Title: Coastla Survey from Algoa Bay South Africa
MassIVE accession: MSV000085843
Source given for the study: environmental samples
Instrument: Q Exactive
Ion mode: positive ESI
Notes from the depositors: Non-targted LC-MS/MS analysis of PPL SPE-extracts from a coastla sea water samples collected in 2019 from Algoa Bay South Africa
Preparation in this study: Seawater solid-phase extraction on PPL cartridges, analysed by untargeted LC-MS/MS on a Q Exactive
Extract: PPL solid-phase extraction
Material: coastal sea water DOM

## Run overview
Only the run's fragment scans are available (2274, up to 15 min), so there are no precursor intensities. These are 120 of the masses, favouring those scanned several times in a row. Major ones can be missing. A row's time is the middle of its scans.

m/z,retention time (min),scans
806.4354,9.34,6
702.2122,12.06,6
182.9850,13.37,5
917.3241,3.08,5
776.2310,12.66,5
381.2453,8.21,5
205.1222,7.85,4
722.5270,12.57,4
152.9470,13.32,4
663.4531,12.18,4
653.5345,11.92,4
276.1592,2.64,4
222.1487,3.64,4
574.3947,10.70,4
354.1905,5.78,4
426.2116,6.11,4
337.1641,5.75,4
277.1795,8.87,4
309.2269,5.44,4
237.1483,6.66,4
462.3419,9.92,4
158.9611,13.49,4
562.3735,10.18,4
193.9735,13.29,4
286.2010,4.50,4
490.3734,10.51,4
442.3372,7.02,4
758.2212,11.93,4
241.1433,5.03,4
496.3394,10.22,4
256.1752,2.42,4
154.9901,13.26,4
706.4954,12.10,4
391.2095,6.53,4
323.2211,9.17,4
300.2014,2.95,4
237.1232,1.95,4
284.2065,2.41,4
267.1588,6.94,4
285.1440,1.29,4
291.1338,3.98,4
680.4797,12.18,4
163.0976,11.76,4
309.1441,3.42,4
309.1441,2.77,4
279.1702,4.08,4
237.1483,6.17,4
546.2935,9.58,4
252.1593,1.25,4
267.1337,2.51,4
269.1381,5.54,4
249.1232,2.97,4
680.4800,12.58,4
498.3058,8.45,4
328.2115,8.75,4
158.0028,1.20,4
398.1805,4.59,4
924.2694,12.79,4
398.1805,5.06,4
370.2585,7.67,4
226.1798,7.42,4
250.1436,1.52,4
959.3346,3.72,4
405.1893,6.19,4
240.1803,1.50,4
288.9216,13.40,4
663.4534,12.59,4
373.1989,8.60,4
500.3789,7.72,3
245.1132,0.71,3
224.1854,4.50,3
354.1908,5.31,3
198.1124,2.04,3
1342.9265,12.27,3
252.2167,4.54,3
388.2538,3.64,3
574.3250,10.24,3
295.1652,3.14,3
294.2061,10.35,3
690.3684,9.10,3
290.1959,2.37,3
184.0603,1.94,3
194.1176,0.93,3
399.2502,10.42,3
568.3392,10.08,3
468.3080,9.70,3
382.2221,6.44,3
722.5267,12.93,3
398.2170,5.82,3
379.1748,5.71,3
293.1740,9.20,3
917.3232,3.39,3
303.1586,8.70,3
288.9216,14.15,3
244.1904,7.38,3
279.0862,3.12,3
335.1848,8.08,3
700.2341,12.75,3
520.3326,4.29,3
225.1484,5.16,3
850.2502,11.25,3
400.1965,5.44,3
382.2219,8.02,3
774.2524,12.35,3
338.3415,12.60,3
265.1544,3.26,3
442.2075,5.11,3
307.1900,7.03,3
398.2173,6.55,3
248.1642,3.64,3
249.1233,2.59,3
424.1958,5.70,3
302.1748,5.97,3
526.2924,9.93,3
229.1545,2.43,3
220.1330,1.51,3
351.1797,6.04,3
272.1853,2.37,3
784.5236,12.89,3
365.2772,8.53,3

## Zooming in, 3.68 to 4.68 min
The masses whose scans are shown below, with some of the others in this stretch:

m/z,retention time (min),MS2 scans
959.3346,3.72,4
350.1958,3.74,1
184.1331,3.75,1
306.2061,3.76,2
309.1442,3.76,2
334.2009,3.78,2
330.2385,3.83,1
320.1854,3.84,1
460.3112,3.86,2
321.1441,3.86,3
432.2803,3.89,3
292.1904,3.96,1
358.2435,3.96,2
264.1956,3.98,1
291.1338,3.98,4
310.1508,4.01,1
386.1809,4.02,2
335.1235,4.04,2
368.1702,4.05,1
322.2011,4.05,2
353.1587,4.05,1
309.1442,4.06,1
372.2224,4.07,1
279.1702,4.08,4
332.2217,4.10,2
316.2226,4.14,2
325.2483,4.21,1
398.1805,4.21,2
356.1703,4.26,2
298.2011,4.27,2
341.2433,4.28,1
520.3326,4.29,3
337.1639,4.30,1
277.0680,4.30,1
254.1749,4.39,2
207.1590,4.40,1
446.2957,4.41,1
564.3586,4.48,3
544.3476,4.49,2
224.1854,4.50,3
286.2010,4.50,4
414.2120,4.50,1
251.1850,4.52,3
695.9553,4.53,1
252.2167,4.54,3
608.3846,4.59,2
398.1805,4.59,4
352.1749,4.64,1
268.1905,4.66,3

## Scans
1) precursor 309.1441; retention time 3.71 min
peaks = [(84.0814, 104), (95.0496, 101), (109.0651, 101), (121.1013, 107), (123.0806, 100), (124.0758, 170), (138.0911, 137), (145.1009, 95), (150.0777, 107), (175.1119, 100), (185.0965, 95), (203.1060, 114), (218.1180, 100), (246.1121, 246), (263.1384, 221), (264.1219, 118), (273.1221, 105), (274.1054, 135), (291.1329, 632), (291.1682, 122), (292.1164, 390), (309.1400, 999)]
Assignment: Small ions: 150.0777 C6H8N5+, 124.0758 C7H10NO+, 123.0806 C8H11O+, 121.1013 C9H13+, 109.0651 C7H9O+, 95.0496 C6H7O+, 84.0814 C5H10N+. Often a marker: 84.0814 (lysine or pipecolate immonium); isomers are possible.

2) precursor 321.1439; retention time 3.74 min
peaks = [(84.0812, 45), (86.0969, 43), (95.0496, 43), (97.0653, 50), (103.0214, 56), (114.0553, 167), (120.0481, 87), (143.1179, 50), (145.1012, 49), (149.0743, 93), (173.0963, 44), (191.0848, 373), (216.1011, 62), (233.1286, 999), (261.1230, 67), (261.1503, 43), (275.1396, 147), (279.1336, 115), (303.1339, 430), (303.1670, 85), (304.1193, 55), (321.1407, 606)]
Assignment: Precursor loses H2O to 303.1339, C2H2O to 279.1336, CH2O2 to 275.1396. Small ions: 114.0553 C5H8NO2+, 97.0653 C6H9O+.

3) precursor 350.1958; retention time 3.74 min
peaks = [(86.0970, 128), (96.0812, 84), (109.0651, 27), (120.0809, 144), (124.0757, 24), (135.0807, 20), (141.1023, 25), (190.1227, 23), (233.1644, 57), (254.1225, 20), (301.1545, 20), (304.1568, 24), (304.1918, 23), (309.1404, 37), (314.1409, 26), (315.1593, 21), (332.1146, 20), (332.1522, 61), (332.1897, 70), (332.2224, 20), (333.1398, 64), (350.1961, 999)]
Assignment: The ion is C19H28NO5+. Confidence 0.93.
Annotated peaks: 86.0970 C5H12N+; 96.0812 C6H10N+; 109.0651 C7H9O+; 120.0809 C8H10N+; 124.0757 C7H10NO+; 135.0807 C9H11O+; 190.1227 C12H16NO+; 304.1918 C18H26NO3+ loss of CH2O2; 315.1593 C19H23O4+ loss of H2O + NH3; 350.1961 precursor

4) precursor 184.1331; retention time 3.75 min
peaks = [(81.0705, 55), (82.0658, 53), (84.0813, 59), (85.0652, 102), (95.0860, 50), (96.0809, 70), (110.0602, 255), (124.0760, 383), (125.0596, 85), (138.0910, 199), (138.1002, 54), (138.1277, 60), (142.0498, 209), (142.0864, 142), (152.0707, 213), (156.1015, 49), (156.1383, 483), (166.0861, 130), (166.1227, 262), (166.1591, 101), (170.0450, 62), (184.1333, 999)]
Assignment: The ion is C10H18NO2+. Confidence 0.98.
Annotated peaks: 81.0705 C6H9+; 82.0658 C5H8N+; 84.0813 C5H10N+; 85.0652 C5H9O+ loss of C5H9NO; 95.0860 C7H11+ loss of C3H7NO2; 96.0809 C6H10N+ loss of C4H8O2; 110.0602 C6H8NO+ loss of C4H10O; 124.0760 C7H10NO+ loss of C3H8O; 125.0596 C7H9O2+ loss of C3H9N; 138.0910 C8H12NO+ loss of C2H6O; 138.1277 C9H16N+ loss of CH2O2; 142.0864 C7H12NO2+ loss of C3H6; 156.1015 C8H14NO2+ loss of C2H4; 156.1383 C9H18NO+ loss of CO; 166.1227 C10H16NO+ loss of H2O; 184.1333 precursor

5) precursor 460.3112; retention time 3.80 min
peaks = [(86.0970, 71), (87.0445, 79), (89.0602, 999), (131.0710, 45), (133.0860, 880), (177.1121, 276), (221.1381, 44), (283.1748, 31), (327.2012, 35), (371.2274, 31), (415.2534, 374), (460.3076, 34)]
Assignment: [M+NH4]+ of C20H42O10; best candidate, uncertain: PEG-10EO, CCOCCOCCOCCOCCOCCOCCOCCOCCOCCO. Confidence 0.53.
Structure candidates for C20H42O10 [M+NH4]+, most likely first: 0.53 PEG-10EO, CCOCCOCCOCCOCCOCCOCCOCCOCCOCCO; 0.47 other
Annotated peaks: 87.0445 C4H7O2+; 89.0602 C4H9O2+; 131.0710 C6H11O3+; 177.1121 C8H17O4+; 221.1381 C10H21O5+; 415.2534 C18H39O10+ loss of C2H7N; 460.3076 precursor

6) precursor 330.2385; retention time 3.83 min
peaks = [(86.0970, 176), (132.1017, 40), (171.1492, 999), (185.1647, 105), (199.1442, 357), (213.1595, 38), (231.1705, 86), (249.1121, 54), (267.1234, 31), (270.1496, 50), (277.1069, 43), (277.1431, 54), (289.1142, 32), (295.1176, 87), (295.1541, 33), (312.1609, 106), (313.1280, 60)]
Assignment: C16H32N3O4+; most likely C16H31N3O4 as [M+H]+. No structure assigned. Confidence 0.95.
Structure candidates for C16H31N3O4 [M+H]+, most likely first: 0.25 Val-Val-Ile, CCC(C)C(NC(=O)C(NC(=O)C(N)C(C)C)C(C)C)C(=O)O; 0.16 Val-Val-Leu, CC(C)CC(NC(=O)C(NC(=O)C(N)C(C)C)C(C)C)C(=O)O; 0.59 other
Annotated peaks: 86.0970 C5H12N+; 132.1017 C6H14NO2+; 171.1492 C9H19N2O+; 185.1647 C10H21N2O+; 199.1442 C10H19N2O2+; 231.1705 C11H23N2O3+ loss of C5H9NO

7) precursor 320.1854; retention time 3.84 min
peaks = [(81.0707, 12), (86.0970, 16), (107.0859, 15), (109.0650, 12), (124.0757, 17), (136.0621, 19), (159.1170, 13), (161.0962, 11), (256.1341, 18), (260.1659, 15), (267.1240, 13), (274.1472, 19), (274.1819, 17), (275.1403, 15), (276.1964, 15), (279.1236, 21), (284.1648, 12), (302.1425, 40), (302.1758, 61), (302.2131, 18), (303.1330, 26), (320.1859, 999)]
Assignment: C18H26NO4+; most likely C18H25NO4 as [M+H]+. No structure assigned. Confidence 0.77.
Structure candidates for C18H25NO4 [M+H]+, most likely first: 0.29 COc1ccc(N(C)C(=O)CC2(CC(=O)O)CCCCC2)cc1; 0.71 other
Annotated peaks: 81.0707 C6H9+; 86.0970 C5H12N+; 107.0859 C8H11+; 109.0650 C7H9O+; 124.0757 C7H10NO+; 159.1170 C12H15+; 161.0962 C11H13O+; 256.1341 C16H18NO2+; 260.1659 C16H22NO2+ loss of C2H4O2; 276.1964 C17H26NO2+ loss of CO2; 284.1648 C18H22NO2+ loss of 2 H2O; 302.1758 C18H24NO3+ loss of H2O; 320.1859 precursor

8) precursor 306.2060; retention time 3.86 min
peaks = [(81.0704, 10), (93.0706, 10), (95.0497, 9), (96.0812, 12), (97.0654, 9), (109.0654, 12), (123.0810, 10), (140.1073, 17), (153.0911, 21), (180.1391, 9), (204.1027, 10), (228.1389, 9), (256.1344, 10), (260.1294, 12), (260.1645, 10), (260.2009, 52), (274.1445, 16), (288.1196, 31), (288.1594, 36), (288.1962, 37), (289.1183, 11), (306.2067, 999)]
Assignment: The ion is C18H28NO3+. Confidence 0.99.
Annotated peaks: 81.0704 C6H9+; 93.0706 C7H9+; 95.0497 C6H7O+; 96.0812 C6H10N+; 97.0654 C6H9O+; 109.0654 C7H9O+; 123.0810 C8H11O+; 140.1073 C8H14NO+; 153.0911 C9H13O2+; 180.1391 C11H18NO+; 204.1027 C12H14NO2+; 228.1389 C15H18NO+; 260.1645 C16H22NO2+ loss of C2H6O; 260.2009 C17H26NO+ loss of CH2O2; 288.1962 C18H26NO2+ loss of H2O; 306.2067 precursor

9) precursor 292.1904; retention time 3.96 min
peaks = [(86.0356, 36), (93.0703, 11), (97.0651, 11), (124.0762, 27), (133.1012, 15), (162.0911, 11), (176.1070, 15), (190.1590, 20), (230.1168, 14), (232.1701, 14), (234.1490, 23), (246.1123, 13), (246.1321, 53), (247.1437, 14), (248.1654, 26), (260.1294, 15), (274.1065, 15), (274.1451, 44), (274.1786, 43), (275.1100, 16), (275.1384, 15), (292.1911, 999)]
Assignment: Best ion formula, uncertain: C17H26NO3+. Confidence 0.84.
Annotated peaks: 93.0703 C7H9+; 97.0651 C6H9O+; 124.0762 C7H10NO+; 162.0911 C10H12NO+; 176.1070 C11H14NO+; 190.1590 C13H20N+; 232.1701 C15H22NO+ loss of C2H4O2; 234.1490 C14H20NO2+ loss of C3H6O; 248.1654 C15H22NO2+ loss of C2H4O; 292.1911 precursor

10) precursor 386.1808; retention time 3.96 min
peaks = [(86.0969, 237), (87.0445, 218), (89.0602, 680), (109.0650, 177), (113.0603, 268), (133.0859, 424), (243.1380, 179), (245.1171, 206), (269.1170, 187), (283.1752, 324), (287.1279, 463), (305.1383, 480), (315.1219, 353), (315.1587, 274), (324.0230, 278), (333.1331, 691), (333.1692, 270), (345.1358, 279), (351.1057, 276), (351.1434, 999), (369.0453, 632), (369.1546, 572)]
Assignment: The ion is C18H28NO8+. Confidence 1.00.
Annotated peaks: 87.0445 C4H7O2+; 89.0602 C4H9O2+; 109.0650 C7H9O+; 113.0603 C6H9O2+; 243.1380 C16H19O2+; 245.1171 C15H17O3+; 269.1170 C17H17O3+; 287.1279 C17H19O4+; 305.1383 C17H21O5+; 333.1331 C18H21O6+ loss of 2 H2O + NH3; 369.1546 C18H25O8+ loss of NH3

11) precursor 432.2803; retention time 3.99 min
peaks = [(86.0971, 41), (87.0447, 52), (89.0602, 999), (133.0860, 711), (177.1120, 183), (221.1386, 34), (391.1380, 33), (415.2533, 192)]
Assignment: Likely Nonaethylene glycol, OCCOCCOCCOCCOCCOCCOCCOCCOCCO (C18H38O10, [M+NH4]+). Confidence 0.86.
Structure candidates for C18H38O10 [M+NH4]+, most likely first: 0.86 Nonaethylene glycol, OCCOCCOCCOCCOCCOCCOCCOCCOCCO; 0.14 other
Annotated peaks: 87.0447 C4H7O2+; 89.0602 C4H9O2+ (*CCOCCO); 177.1120 C8H17O4+ (*CCOCCOCCOCCO)

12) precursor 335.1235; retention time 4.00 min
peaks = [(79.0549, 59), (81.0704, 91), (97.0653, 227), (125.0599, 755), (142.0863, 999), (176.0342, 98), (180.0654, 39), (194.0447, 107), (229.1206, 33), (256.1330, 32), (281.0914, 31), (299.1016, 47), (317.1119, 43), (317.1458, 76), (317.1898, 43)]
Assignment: Best ion formula, uncertain: C16H19N2O6+. Confidence 0.80.
Annotated peaks: 79.0549 C6H7+; 81.0704 C6H9+; 97.0653 C6H9O+; 125.0599 C7H9O2+; 142.0863 C7H12NO2+; 176.0342 C9H6NO3+; 194.0447 C9H8NO4+

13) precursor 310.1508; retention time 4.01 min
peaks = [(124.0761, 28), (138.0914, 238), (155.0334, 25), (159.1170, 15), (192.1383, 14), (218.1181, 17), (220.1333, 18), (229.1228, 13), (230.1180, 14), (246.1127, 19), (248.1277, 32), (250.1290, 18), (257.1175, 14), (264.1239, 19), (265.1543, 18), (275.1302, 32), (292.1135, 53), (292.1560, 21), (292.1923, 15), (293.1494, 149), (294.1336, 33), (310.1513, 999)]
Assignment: Small ions: 159.1170 C12H15+, 138.0914 C8H12NO+.

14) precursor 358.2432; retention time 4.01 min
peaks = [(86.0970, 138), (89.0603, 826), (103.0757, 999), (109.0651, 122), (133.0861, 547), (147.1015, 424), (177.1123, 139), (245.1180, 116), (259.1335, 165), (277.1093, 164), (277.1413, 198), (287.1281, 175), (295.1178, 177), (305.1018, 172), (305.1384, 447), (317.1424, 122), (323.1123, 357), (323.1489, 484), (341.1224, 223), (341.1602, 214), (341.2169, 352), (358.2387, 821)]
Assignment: Precursor loses NH3 to 341.2169. Small ions: 147.1015 C7H15O3+, 109.0651 C7H9O+, 103.0757 C5H11O2+, 89.0603 C4H9O2+, 86.0970 C5H12N+. Often a marker: 89.0603 (polyethylene glycol unit); isomers are possible.

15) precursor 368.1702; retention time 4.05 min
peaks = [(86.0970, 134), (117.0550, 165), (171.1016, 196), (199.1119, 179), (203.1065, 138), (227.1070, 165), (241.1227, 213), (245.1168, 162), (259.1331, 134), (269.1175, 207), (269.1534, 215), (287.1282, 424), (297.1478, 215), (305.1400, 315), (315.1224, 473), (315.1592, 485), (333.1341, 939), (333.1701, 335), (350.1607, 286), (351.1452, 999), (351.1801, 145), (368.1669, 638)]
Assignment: Precursor loses NH3 to 351.1452, H2O to 350.1607, H2O + NH3 to 333.1341. Small ions: 171.1016 C9H15O3+, 117.0550 C5H9O3+, 86.0970 C5H12N+.

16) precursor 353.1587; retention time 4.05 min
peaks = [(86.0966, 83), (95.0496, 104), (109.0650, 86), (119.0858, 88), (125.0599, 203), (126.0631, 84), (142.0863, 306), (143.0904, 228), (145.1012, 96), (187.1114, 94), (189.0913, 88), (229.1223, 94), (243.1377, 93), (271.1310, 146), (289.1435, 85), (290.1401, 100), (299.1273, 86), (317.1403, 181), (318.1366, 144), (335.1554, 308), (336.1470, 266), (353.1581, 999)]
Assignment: Precursor loses 3 H2O to 299.1273, CH2O2 + H2O to 289.1435. Small ions: 145.1012 C11H13+, 142.0863 C7H12NO2+, 125.0599 C7H9O2+, 119.0858 C9H11+, 109.0650 C7H9O+, 95.0496 C6H7O+, 86.0966 C5H12N+. Often a marker: 86.0966 (leucine or isoleucine immonium); isomers are possible.

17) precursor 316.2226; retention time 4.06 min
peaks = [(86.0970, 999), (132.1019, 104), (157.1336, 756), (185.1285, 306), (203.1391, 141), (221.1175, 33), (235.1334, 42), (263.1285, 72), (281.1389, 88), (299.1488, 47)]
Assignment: C15H30N3O4+; most likely C15H29N3O4 as [M+H]+. No structure assigned. Confidence 0.97.
Structure candidates for C15H29N3O4 [M+H]+, most likely first: 0.13 Leu-Ala-Leu, CC(C)CC(N)C(=O)NC(C)C(=O)NC(CC(C)C)C(=O)O; 0.87 other
Annotated peaks: 86.0970 C5H12N+; 132.1019 C6H14NO2+; 157.1336 C8H17N2O+; 185.1285 C9H17N2O2+; 203.1391 C9H19N2O3+

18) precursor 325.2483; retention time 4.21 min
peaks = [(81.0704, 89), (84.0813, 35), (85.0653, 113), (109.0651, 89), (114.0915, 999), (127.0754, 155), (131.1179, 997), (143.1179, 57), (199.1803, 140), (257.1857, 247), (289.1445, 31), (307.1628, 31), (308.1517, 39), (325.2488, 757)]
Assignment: The ion is C18H33N2O3+. Confidence 1.00.
Annotated peaks: 81.0704 C6H9+; 85.0653 C5H9O+; 109.0651 C7H9O+; 114.0915 C6H12NO+; 127.0754 C7H11O2+; 131.1179 C6H15N2O+; 143.1179 C7H15N2O+; 199.1803 C11H23N2O+; 257.1857 C13H25N2O3+ loss of C5H8; 325.2488 precursor

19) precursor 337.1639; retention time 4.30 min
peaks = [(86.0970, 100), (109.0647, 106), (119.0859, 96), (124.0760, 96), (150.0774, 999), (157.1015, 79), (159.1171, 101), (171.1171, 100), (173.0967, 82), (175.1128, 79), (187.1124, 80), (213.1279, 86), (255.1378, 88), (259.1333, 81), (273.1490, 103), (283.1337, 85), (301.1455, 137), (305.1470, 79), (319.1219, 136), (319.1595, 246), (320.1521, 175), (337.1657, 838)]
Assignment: Precursor loses CH2O2 + H2O to 273.1490. Small ions: 171.1171 C13H15+, 159.1171 C12H15+, 157.1015 C12H13+, 150.0774 C6H8N5+, 124.0760 C7H10NO+, 119.0859 C9H11+, 109.0647 C7H9O+, 86.0970 C5H12N+.

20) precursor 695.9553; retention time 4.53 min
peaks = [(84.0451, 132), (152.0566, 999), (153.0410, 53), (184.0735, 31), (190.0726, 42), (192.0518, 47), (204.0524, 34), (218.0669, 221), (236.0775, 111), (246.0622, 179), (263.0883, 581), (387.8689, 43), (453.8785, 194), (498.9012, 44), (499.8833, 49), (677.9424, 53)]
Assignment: Formula only (level 4): C17H11BrFN9O16, [M+H]+.
Annotated peaks: 84.0451 C4H6NO+; 153.0410 C5H5N4O2+; 190.0726 C8H8N5O+; 192.0518 C7H6N5O2+; 236.0775 C9H10N5O3+

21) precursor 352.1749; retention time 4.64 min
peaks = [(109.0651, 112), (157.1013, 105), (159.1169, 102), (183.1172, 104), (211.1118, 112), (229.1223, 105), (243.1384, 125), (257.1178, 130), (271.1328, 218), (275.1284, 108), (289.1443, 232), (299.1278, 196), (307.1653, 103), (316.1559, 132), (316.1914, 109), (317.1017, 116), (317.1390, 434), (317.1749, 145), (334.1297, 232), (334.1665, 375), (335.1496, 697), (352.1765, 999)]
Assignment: The ion is C18H26NO6+. Confidence 1.00.
Annotated peaks: 109.0651 C7H9O+; 157.1013 C12H13+; 159.1169 C12H15+; 183.1172 C14H15+; 211.1118 C15H15O+; 229.1223 C15H17O2+; 243.1384 C16H19O2+; 257.1178 C16H17O3+; 271.1328 C17H19O3+; 275.1284 C16H19O4+ loss of C2H7NO2; 289.1443 C17H21O4+ loss of CH5NO2; 299.1278 C18H19O4+ loss of 2 H2O + NH3; 316.1559 C18H22NO4+ loss of 2 H2O; 317.1390 C18H21O5+ loss of H2O + NH3; 334.1665 C18H24NO5+ loss of H2O; 335.1496 C18H23O6+ loss of NH3; 352.1765 precursor

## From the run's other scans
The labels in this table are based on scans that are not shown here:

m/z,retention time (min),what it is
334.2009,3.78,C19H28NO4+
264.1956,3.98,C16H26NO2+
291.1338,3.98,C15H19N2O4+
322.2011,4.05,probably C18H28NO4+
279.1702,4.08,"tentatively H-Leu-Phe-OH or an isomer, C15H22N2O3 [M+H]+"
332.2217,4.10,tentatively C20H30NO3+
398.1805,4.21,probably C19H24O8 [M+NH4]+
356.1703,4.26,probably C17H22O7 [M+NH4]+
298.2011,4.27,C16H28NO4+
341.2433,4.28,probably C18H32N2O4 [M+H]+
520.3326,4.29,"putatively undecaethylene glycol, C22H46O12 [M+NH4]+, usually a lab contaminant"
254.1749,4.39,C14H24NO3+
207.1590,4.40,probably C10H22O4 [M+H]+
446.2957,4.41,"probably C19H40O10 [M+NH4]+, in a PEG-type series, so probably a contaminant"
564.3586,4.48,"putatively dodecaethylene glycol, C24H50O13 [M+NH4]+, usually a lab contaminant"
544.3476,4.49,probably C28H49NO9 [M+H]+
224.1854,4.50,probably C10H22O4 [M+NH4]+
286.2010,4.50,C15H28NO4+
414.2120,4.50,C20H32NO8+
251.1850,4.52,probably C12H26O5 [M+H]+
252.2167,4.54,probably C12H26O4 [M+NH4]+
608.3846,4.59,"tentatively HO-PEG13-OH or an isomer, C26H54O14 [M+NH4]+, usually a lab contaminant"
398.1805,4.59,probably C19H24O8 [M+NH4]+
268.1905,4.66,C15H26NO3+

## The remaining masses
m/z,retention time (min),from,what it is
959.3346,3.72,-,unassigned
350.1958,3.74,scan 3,C19H28NO5+
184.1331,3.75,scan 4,C10H18NO2+
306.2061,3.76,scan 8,C18H28NO3+
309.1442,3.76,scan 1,unassigned
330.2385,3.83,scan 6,probably C16H31N3O4 [M+H]+
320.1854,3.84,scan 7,probably C18H25NO4 [M+H]+
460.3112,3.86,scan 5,"tentatively PEG-10EO, C20H42O10 [M+NH4]+, usually a lab contaminant"
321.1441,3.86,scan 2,unassigned
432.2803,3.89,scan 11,"likely Nonaethylene glycol, C18H38O10 [M+NH4]+, usually a lab contaminant"
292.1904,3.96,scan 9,tentatively C17H26NO3+
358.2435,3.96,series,"likely an ethoxylated polymer, in a series 44.026 Da apart in neutral mass"
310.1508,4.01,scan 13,unassigned
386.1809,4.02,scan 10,C18H28NO8+
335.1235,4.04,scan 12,tentatively C16H19N2O6+
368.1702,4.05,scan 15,unassigned
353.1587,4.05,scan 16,unassigned
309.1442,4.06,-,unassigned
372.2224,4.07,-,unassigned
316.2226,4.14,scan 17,probably C15H29N3O4 [M+H]+
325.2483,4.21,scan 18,C18H33N2O3+
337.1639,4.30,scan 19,unassigned
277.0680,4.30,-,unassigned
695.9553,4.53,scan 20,probably C17H11BrFN9O16 [M+H]+
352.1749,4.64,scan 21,C18H26NO6+